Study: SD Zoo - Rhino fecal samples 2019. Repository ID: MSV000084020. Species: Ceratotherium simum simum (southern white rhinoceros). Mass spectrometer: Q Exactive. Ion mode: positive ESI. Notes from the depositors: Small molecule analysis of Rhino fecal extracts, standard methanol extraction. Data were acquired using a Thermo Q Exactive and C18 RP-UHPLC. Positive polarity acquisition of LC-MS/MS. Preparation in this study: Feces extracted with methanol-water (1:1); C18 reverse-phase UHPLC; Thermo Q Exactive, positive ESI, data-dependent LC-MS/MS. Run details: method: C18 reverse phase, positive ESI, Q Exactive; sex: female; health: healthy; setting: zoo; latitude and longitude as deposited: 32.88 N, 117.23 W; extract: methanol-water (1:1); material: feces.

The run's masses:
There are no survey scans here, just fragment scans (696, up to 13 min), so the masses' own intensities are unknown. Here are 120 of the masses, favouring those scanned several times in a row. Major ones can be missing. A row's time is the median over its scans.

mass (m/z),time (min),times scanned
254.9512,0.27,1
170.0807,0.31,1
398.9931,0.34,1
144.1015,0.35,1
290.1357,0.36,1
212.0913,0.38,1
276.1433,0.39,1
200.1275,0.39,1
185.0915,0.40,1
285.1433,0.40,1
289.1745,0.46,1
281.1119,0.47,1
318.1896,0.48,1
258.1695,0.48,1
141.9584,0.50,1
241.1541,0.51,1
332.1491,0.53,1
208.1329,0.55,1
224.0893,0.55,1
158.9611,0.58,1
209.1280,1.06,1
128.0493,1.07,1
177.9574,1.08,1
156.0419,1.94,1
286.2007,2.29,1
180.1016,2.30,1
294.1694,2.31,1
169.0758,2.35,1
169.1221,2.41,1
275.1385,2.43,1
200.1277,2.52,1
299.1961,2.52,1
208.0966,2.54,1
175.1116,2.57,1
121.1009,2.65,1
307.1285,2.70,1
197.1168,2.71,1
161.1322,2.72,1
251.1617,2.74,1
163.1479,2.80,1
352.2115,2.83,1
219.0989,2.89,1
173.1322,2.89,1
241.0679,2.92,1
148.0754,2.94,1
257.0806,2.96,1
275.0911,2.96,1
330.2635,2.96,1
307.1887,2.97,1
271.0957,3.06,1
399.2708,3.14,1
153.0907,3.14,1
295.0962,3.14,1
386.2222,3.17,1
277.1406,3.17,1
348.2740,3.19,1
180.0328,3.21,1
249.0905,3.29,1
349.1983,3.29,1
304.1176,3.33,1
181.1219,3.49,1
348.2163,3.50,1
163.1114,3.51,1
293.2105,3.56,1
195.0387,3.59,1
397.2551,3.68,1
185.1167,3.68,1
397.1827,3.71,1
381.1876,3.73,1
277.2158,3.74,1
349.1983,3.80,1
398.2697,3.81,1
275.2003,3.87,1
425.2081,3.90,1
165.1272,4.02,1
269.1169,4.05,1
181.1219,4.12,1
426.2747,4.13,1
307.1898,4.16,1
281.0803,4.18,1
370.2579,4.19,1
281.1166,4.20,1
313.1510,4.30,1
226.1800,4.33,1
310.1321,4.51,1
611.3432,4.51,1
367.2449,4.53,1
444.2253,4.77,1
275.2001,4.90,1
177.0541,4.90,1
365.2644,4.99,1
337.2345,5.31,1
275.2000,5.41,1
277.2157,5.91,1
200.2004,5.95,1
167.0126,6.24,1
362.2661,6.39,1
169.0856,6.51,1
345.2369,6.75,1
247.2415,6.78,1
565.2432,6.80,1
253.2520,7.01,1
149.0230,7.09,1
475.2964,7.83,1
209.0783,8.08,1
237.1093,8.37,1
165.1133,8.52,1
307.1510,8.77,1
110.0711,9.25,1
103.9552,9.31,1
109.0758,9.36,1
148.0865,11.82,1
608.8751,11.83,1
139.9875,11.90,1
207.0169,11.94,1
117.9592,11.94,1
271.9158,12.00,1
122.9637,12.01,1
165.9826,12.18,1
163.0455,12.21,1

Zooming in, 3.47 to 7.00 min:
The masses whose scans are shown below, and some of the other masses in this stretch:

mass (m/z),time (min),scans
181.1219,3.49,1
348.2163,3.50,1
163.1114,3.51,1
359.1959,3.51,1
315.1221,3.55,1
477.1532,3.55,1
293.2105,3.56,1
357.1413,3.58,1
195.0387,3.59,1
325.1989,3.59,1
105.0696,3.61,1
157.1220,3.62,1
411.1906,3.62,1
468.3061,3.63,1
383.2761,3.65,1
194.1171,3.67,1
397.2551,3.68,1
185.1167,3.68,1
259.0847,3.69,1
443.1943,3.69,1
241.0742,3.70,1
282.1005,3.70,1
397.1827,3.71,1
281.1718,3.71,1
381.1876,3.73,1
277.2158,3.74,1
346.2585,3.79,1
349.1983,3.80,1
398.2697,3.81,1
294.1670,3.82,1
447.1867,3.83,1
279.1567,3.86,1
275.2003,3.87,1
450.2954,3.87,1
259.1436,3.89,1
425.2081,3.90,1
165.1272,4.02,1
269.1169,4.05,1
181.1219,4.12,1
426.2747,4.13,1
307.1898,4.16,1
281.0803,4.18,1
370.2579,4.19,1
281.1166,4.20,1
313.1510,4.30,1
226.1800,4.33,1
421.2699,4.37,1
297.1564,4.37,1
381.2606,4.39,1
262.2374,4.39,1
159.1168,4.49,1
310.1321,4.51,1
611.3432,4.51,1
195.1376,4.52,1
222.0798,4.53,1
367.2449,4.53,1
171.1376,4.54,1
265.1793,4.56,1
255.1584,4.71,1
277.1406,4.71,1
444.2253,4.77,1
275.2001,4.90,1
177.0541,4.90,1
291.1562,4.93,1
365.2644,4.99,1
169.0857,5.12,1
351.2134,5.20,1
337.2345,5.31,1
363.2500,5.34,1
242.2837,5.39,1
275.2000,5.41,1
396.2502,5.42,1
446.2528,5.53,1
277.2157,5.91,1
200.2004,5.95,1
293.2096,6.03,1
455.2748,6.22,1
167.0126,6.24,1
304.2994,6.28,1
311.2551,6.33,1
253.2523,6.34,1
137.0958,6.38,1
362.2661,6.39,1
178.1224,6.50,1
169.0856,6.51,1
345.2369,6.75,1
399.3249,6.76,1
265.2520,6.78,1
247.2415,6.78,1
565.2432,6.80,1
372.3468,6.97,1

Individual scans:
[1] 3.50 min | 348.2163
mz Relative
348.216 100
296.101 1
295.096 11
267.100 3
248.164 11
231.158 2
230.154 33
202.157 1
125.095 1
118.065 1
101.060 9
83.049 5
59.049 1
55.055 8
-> Best ion formula, uncertain: C20H30NO4+. Confidence 0.89.
Annotated peaks:
m/z 55.055 C4H7+
m/z 83.049 C5H7O+
m/z 101.060 C5H9O2+
m/z 230.154 C15H20NO+
m/z 248.164 C15H22NO2+
m/z 348.216 C20H30NO4+ precursor
Chance of each structure for C20H30NO4 [M]+:
O=C(O)CCCCCCCC=Cc1cccc[n+]1CCCCC(=O)O (in silico): 13%
O=C(O)CCCCCCCC=Cc1ccc[n+](CCCCC(=O)O)c1 (in silico): 4%
not listed: 83%

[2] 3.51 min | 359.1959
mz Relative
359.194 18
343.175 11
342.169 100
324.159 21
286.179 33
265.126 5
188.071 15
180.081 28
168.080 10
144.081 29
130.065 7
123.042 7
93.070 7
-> Best ion formula, uncertain: C20H27N2O4+. Confidence 0.76.
Annotated peaks:
m/z 93.070 C7H9+
m/z 130.065 C9H8N+
m/z 144.081 C10H10N+
m/z 168.080 C12H10N+
m/z 180.081 C13H10N+
m/z 188.071 C11H10NO2+
m/z 286.179 C18H24NO2+ (C2H3NO2 lost)
m/z 324.159 C20H22NO3+ (H2O + NH3 lost)
m/z 342.169 C20H24NO4+ (NH3 lost)
m/z 359.194 C20H27N2O4+ precursor

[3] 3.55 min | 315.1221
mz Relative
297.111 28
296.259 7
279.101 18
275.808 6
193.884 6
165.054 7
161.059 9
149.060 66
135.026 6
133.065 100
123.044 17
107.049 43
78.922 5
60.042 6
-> C18H19O5+; most likely C18H18O5 as [M+H]+. No structure assigned. Confidence 0.95. Likely class: Furanoid lignans.
Annotated peaks:
m/z 107.049 C7H7O+
m/z 123.044 C7H7O2+
m/z 133.065 C9H9O+
m/z 149.060 C9H9O2+
m/z 161.059 C10H9O2+
m/z 165.054 C9H9O3+
m/z 279.101 C18H15O3+ (2 H2O lost)
m/z 297.111 C18H17O4+ (H2O lost)
Chance of each structure for C18H18O5 [M+H]+:
5-Hydroxyenterolactone, O=C1OCC(Cc2cccc(O)c2)C1Cc1cc(O)cc(O)c1: 26%
4'-Hydroxyenterolactone, O=C1OCC(Cc2ccc(O)c(O)c2)C1Cc1cccc(O)c1: 10%
4-Hydroxyenterolactone, O=C1OCC(Cc2cccc(O)c2)C1Cc1ccc(O)c(O)c1: 8%
6'-Hydroxyenterolactone, O=C1OCC(Cc2cc(O)ccc2O)C1Cc1cccc(O)c1: 4%
6-Hydroxyenterolactone, O=C1OCC(Cc2cccc(O)c2)C1Cc1cc(O)ccc1O: 4%
not listed: 48%

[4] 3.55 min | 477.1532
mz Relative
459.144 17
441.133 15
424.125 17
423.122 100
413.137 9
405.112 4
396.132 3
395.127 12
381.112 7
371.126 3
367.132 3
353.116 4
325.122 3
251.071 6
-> C27H25O8+; most likely C27H24O8 as [M+H]+. No structure assigned. Confidence 0.90.
Annotated peaks:
m/z 251.071 C16H11O3+
m/z 353.116 C24H17O3+
m/z 381.112 C25H17O4+
m/z 395.127 C26H19O4+
m/z 413.137 C26H21O5+ (CH2O2 + H2O lost)
m/z 423.122 C27H19O5+ (3 H2O lost)
m/z 441.133 C27H21O6+ (2 H2O lost)
m/z 459.144 C27H23O7+ (H2O lost)

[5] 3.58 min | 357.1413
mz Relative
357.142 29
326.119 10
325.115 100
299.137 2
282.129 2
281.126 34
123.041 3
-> C17H22N2NaO5+; most likely C17H22N2O5 as [M+Na]+. No structure assigned. Confidence 0.80.
Annotated peaks:
m/z 281.126 C15H18N2NaO2+ (C2H4O3 lost)
m/z 325.115 C16H18N2NaO4+ (CH4O lost)
m/z 357.142 C17H22N2NaO5+ precursor

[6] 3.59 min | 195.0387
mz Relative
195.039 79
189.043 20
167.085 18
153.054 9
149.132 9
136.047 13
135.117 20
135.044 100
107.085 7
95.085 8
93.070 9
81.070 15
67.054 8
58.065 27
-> No formula scored well. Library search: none.

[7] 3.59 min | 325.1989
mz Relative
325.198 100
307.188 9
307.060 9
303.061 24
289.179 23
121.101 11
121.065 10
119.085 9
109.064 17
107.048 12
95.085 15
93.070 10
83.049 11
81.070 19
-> Precursor loses H2O to 307.188. Low-mass fragments fit 121.101 C9H13+, 121.065 C8H9O+, 119.085 C9H11+, 109.064 C7H9O+, 95.085 C7H11+, 93.070 C7H9+, 83.049 C5H7O+, 81.070 C6H9+. No formula scored well. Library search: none.

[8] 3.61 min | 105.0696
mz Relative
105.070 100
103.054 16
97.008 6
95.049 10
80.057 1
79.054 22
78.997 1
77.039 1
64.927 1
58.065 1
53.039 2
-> The ion is C8H9+.

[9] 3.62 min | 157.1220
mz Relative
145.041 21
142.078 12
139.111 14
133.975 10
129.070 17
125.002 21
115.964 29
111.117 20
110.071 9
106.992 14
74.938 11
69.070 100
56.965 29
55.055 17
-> C9H17O2+; most likely C9H16O2 as [M+H]+. No structure assigned.

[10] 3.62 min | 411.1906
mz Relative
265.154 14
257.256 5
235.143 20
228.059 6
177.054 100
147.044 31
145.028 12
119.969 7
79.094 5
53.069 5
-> Likely COc1cc(C=CC(=O)NCCCCNC(=O)C=Cc2ccc(O)cc2)ccc1O (C23H26N2O5, [M+H]+). Confidence 0.71. Likely class: Cinnamic acids and derivatives.
Annotated peaks:
m/z 145.028 C9H5O2+
m/z 147.044 C9H7O2+ coumaroyl acylium
m/z 177.054 C10H9O3+ feruloyl acylium
m/z 235.143 C13H19N2O2+ (*NCCCCNC(=O)C=Cc1ccc(O)cc1)
m/z 265.154 C14H21N2O3+
Chance of each structure for C23H26N2O5 [M+H]+:
COc1cc(C=CC(=O)NCCCCNC(=O)C=Cc2ccc(O)cc2)ccc1O: 71%
Coumaroyl feruloylputrescine, COc1cc(C=CC(=O)N(CCCCN)C(=O)C=Cc2ccc(O)cc2)ccc1O: 4%
not listed: 25%

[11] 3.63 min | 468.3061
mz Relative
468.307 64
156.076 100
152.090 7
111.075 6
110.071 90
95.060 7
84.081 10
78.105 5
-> The ion is C24H42N3O6+. Confidence 1.00. Likely class: Carboxylic acids and derivatives.
Annotated peaks:
m/z 84.081 C5H10N+
m/z 95.060 C5H7N2+
m/z 110.071 C5H8N3+
m/z 156.076 C6H10N3O2+
m/z 468.307 C24H42N3O6+ precursor

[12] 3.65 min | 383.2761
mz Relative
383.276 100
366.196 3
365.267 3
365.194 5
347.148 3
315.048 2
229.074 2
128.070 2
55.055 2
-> Best ion formula, uncertain: C20H40NaO5+. This scan alone may not settle the call.

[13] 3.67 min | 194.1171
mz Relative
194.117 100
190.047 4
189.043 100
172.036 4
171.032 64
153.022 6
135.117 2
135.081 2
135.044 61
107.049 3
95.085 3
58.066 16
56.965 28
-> The ion is C11H16NO2+. Some main peaks are unassigned, so the spectrum may be mixed.

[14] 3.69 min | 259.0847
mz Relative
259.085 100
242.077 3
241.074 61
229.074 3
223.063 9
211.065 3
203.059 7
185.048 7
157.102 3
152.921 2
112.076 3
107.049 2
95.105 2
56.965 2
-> Likely metal adduct ion. Confidence 0.90.

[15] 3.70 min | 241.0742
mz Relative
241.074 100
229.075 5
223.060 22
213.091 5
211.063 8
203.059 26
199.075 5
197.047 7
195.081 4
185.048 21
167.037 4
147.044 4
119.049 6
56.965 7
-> Precursor loses CH2O to 211.063. Low-mass fragments fit 119.049 C8H7O+. No formula scored well. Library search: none.

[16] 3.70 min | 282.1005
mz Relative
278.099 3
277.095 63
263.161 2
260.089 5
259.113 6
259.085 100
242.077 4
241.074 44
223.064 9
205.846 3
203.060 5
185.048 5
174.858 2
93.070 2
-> Likely metal adduct ion. Confidence 0.75.

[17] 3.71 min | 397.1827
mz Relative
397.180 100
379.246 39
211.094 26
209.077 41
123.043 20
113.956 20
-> The ion is C18H30NaO8+. Confidence 0.93.
Annotated peaks:
m/z 123.043 C7H7O2+
m/z 209.077 C9H14NaO4+
m/z 211.094 C9H16NaO4+
m/z 397.180 C18H30NaO8+ precursor
Chance of each structure for C18H30O8 [M+Na]+:
tetraethyl hexane-1,1,6,6-tetracarboxylate, CCOC(=O)C(CCCCC(C(=O)OCC)C(=O)OCC)C(=O)OCC: 37%
not listed: 63%

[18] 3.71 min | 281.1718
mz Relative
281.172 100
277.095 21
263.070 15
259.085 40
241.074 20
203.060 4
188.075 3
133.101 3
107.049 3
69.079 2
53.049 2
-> No formula scored well. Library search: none.

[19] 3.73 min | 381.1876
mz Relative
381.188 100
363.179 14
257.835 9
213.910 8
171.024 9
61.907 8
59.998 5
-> Best ion formula, uncertain: C18H30NaO7+. This scan alone may not settle the call.

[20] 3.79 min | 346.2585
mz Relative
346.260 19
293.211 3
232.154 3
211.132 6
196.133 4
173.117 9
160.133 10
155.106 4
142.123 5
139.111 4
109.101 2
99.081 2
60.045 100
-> Best ion formula, uncertain: C18H36NO5+. This scan alone may not settle the call. Confidence 0.75.
Annotated peaks:
m/z 60.045 C2H6NO+
m/z 142.123 C8H16NO+
m/z 155.106 C9H15O2+
m/z 160.133 C8H18NO2+
m/z 173.117 C9H17O3+
m/z 346.260 C18H36NO5+ precursor

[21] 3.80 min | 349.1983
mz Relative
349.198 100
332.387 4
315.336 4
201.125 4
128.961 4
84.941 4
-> The ion is C18H30NaO5+. This ion alone may not settle the call.

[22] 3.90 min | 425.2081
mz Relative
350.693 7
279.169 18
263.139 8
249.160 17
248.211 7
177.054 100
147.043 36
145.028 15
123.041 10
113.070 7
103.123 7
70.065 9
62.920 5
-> C24H29N2O5+; most likely C24H28N2O5 as [M+H]+. No structure assigned. Confidence 0.97. Likely class: Cinnamic acids and derivatives.
Annotated peaks:
m/z 70.065 C4H8N+
m/z 103.123 C5H15N2+
m/z 113.070 C5H9N2O+
m/z 145.028 C9H5O2+
m/z 147.043 C9H7O2+
m/z 177.054 C10H9O3+
m/z 249.160 C14H21N2O2+
m/z 263.139 C14H19N2O3+
m/z 279.169 C15H23N2O3+
Chance of each structure for C24H28N2O5 [M+H]+:
COc1cc(C=CC(=O)NCCCCCNC(=O)C=Cc2ccc(O)cc2)ccc1O (in silico): 22%
not listed: 78%

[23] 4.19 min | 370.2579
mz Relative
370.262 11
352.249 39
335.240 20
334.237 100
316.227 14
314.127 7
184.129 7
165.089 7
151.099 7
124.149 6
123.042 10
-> The ion is C20H36NO5+. Confidence 0.98.
Annotated peaks:
m/z 316.227 C20H30NO2+ (3 H2O lost)
m/z 334.237 C20H32NO3+ (2 H2O lost)
m/z 370.262 C20H36NO5+ precursor

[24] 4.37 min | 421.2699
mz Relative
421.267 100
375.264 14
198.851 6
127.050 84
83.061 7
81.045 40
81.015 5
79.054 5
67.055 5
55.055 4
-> The ion is C23H37N2O5+. Confidence 0.93.
Annotated peaks:
m/z 55.055 C4H7+
m/z 67.055 C5H7+
m/z 79.054 C6H7+
m/z 81.045 C4H5N2+
m/z 83.061 C4H7N2+
m/z 127.050 C5H7N2O2+
m/z 375.264 C22H35N2O3+ (CH2O2 lost)
m/z 421.267 C23H37N2O5+ precursor

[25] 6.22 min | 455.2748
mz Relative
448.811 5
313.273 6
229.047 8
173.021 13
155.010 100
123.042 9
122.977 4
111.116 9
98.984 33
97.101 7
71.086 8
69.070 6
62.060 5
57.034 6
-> C21H44O8P+; most likely C21H43O8P as [M+H]+. No structure assigned. Confidence 0.95.
Annotated peaks:
m/z 57.034 C3H5O+
m/z 69.070 C5H9+
m/z 71.086 C5H11+
m/z 97.101 C7H13+
m/z 98.984 H4O4P+
m/z 111.116 C8H15+
m/z 155.010 C3H8O5P+
m/z 173.021 C3H10O6P+
m/z 229.047 C6H14O7P+
m/z 313.273 C19H37O3+

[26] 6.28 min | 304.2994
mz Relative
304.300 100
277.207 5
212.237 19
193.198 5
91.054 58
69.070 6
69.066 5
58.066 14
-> [M]+ of C21H38N: Benzododecinium, CCCCCCCCCCCC[N+](C)(C)Cc1ccccc1, or an isomer much like it. Confidence 0.95. Likely class: Benzene and substituted derivatives.
Annotated peaks:
m/z 58.066 C3H8N+
m/z 69.070 C5H9+
m/z 91.054 C7H7+
m/z 212.237 C14H30N+ (C7H8 lost)
m/z 304.300 C21H38N+ precursor

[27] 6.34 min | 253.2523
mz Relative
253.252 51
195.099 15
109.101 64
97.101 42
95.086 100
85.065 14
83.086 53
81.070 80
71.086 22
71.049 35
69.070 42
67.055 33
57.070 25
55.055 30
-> The ion is C17H33O+. Confidence 1.00.
Annotated peaks:
m/z 55.055 C4H7+
m/z 57.070 C4H9+
m/z 67.055 C5H7+
m/z 69.070 C5H9+
m/z 71.049 C4H7O+
m/z 71.086 C5H11+
m/z 81.070 C6H9+
m/z 83.086 C6H11+
m/z 85.065 C5H9O+
m/z 95.086 C7H11+
m/z 97.101 C7H13+
m/z 109.101 C8H13+
m/z 253.252 C17H33O+ precursor

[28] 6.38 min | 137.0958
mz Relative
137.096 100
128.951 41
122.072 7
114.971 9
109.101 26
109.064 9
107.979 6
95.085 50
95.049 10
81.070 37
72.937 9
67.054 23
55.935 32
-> The ion is C9H13O+. Confidence 1.00.
Annotated peaks:
m/z 67.054 C5H7+ (C4H6O lost)
m/z 81.070 C6H9+ (C3H4O lost)
m/z 95.049 C6H7O+ (C3H6 lost)
m/z 95.085 C7H11+ (C2H2O lost)
m/z 109.064 C7H9O+ (C2H4 lost)
m/z 109.101 C8H13+ (CO lost)
m/z 122.072 C8H10O+•
m/z 137.096 C9H13O+ precursor

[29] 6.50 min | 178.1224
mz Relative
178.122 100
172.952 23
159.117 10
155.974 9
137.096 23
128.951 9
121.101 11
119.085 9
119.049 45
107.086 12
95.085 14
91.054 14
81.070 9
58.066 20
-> The ion is C11H16NO+. Confidence 0.98.
Annotated peaks:
m/z 58.066 C3H8N+
m/z 81.070 C6H9+ (C5H7NO lost)
m/z 91.054 C7H7+ (C4H9NO lost)
m/z 95.085 C7H11+ (C4H5NO lost)
m/z 107.086 C8H11+ (C3H5NO lost)
m/z 119.049 C8H7O+ (C3H9N lost)
m/z 119.085 C9H11+ (C2H5NO lost)
m/z 121.101 C9H13+ (C2H3NO lost)
m/z 137.096 C9H13O+ (C2H3N lost)
m/z 178.122 C11H16NO+ precursor

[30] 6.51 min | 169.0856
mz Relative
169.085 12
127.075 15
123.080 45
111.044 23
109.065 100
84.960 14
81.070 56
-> C9H13O3+; most likely C9H12O3 as [M+H]+. No structure assigned. Confidence 0.88.
Annotated peaks:
m/z 81.070 C6H9+ (C3H4O3 lost)
m/z 109.065 C7H9O+ (C2H4O2 lost)
m/z 111.044 C6H7O2+ (C3H6O lost)
m/z 123.080 C8H11O+ (CH2O2 lost)
m/z 127.075 C7H11O2+ (C2H2O lost)
m/z 169.085 C9H13O3+ precursor
Chance of each structure for C9H12O3 [M+H]+:
3-methyl-2-(3-oxobutyl)-2H-furan-5-one, CC(=O)CCC1OC(=O)C=C1C: 18%
3,5-dimethyl-5-(2-oxopropyl)furan-2-one, CC(=O)CC1(C)C=C(C)C(=O)O1: 14%
CC(=O)CCC1=C(C)COC1=O (in silico): 7%
CC(=O)CC1OC(=O)C(C)=C1C (in silico): 3%
not listed: 58%

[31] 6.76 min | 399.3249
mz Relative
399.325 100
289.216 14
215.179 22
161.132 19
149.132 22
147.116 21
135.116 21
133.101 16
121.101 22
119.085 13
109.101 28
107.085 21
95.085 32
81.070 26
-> Level 3: related to the [M+H-2H2O]+ ion of ChenoDeoxyCholic acid, CC(CCC(=O)O)C1CCC2C3C(O)CC4CC(O)CCC4(C)C3CCC12C, with +C3H6 (+42.0470 Da). (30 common, 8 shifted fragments) Ion formula C27H43O2+. The link is tentative.
Annotated peaks:
m/z 81.070 C6H9+
m/z 95.085 C7H11+
m/z 107.085 C8H11+
m/z 109.101 C8H13+
m/z 119.085 C9H11+
m/z 121.101 C9H13+
m/z 133.101 C10H13+
m/z 135.116 C10H15+
m/z 147.116 C11H15+
m/z 149.132 C11H17+
m/z 161.132 C12H17+
m/z 215.179 C16H23+
m/z 289.216 C19H29O2+
m/z 399.325 C27H43O2+ precursor

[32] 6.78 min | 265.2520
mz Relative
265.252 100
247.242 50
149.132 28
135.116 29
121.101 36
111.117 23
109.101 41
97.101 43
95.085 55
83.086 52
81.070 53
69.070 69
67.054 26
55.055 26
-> Lipid FA 18:1 (C18H34O2, [M+H-H2O]+), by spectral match. Double-bond position and branching are not determined.
Annotated peaks:
m/z 55.055 C4H7+
m/z 67.054 C5H7+
m/z 69.070 C5H9+
m/z 81.070 C6H9+
m/z 83.086 C6H11+
m/z 95.085 C7H11+
m/z 97.101 C7H13+
m/z 109.101 C8H13+
m/z 111.117 C8H15+
m/z 121.101 C9H13+
m/z 135.116 C10H15+
m/z 149.132 C11H17+
m/z 247.242 C18H31+ (H2O lost)
m/z 265.252 C18H33O+ precursor

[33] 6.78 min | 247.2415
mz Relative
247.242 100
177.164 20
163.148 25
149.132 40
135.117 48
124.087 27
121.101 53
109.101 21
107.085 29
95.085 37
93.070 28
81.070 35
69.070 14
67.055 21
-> Appears at about the same time as scan 32, and the two masses fit one molecule, C18H34O2, as [M+H-H2O]+ there and [M+H-2H2O]+ here. The ion is then C18H31+.
Annotated peaks:
m/z 67.055 C5H7+
m/z 69.070 C5H9+
m/z 81.070 C6H9+
m/z 93.070 C7H9+
m/z 95.085 C7H11+
m/z 107.085 C8H11+
m/z 109.101 C8H13+
m/z 121.101 C9H13+
m/z 135.117 C10H15+
m/z 149.132 C11H17+ (C7H14 lost)
m/z 163.148 C12H19+ (C6H12 lost)
m/z 177.164 C13H21+ (C5H10 lost)
m/z 247.242 C18H31+ precursor

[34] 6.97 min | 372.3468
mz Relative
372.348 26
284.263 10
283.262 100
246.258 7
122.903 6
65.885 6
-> The ion is C22H46NO3+. Confidence 0.94.
Annotated peaks:
m/z 283.262 C18H35O2+ (C4H11NO lost)
m/z 372.348 C22H46NO3+ precursor

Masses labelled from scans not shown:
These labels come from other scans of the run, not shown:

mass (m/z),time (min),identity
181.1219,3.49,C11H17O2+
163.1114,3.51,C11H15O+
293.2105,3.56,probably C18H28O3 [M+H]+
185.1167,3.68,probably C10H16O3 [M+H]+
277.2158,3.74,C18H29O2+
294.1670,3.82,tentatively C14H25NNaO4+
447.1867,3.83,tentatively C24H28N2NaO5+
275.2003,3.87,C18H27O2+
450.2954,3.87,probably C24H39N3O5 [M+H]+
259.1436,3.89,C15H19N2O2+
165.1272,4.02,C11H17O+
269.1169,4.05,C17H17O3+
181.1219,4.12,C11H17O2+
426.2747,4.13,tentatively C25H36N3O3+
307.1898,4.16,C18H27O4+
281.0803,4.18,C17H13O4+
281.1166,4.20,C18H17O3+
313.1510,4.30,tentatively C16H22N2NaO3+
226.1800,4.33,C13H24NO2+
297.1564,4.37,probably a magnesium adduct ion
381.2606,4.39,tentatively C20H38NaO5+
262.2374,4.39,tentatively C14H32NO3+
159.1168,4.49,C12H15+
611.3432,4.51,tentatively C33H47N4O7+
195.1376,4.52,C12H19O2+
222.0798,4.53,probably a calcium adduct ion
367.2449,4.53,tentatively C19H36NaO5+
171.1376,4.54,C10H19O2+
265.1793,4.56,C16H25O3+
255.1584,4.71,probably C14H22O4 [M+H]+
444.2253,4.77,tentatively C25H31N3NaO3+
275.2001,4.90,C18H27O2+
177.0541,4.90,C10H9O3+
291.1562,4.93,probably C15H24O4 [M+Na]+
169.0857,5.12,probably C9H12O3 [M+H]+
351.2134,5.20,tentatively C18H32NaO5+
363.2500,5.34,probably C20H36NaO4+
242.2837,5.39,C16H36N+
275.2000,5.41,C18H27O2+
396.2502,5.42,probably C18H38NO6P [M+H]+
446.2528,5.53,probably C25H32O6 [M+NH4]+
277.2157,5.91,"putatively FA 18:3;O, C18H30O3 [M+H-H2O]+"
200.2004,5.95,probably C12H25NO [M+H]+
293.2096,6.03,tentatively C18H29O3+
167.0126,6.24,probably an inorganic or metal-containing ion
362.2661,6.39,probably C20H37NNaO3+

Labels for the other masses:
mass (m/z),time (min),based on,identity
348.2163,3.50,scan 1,tentatively C20H30NO4+
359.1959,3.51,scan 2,tentatively C20H27N2O4+
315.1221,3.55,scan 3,probably C18H18O5 [M+H]+
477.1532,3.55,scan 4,probably C27H24O8 [M+H]+
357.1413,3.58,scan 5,probably C17H22N2O5 [M+Na]+
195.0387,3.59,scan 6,unknown
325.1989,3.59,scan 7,unknown
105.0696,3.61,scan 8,probably C8H9+
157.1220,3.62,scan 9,probably C9H16O2 [M+H]+
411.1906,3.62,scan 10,"likely COc1cc(C=CC(=O)NCCCCNC(=O)C=Cc2ccc(O)cc2)ccc1O, C23H26N2O5 [M+H]+"
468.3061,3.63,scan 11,C24H42N3O6+
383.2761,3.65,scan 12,tentatively C20H40NaO5+
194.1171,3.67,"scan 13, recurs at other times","probably C11H16NO2+ (the spectrum may be mixed) (perhaps background, or a peak's tail)"
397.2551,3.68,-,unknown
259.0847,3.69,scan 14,probably a metal adduct ion
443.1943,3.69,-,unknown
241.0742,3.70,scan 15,unknown
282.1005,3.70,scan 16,probably a metal adduct ion
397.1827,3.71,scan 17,C18H30NaO8+
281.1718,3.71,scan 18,unknown
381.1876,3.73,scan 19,tentatively C18H30NaO7+
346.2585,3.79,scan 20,tentatively C18H36NO5+
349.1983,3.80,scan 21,probably C18H30NaO5+
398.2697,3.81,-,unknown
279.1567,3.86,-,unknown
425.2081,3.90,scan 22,probably C24H28N2O5 [M+H]+
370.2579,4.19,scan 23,C20H36NO5+
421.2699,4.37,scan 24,C23H37N2O5+
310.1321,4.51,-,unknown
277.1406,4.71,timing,probably [M+Na]+ of the molecule that gives 255.1584 (C14H22O4)
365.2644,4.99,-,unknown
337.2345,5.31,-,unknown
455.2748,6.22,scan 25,probably C21H43O8P [M+H]+
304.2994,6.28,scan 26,"Benzododecinium or an isomer, C21H38N [M]+, usually a lab contaminant"
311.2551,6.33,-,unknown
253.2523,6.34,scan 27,C17H33O+
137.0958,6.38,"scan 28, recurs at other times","C9H13O+ (perhaps background, or a peak's tail)"
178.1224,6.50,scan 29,C11H16NO+
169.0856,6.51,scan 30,probably C9H12O3 [M+H]+
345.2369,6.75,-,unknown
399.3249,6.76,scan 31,C27H43O2+
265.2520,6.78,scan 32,"putatively FA 18:1, C18H34O2 [M+H-H2O]+"
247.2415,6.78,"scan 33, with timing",probably [M+H-2H2O]+ of the molecule that gives 265.2520 (putatively FA 18:1)
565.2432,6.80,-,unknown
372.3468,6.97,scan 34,C22H46NO3+

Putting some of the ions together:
- At 4.71 min, 2 masses probably come from one molecule, C14H22O4: 255.1584 [M+H]+ and 277.1406 [M+Na]+.
- At 6.78 min, 2 masses probably come from one molecule, putatively FA 18:1 (C18H34O2): 265.2520 [M+H-H2O]+ and 247.2415 [M+H-2H2O]+.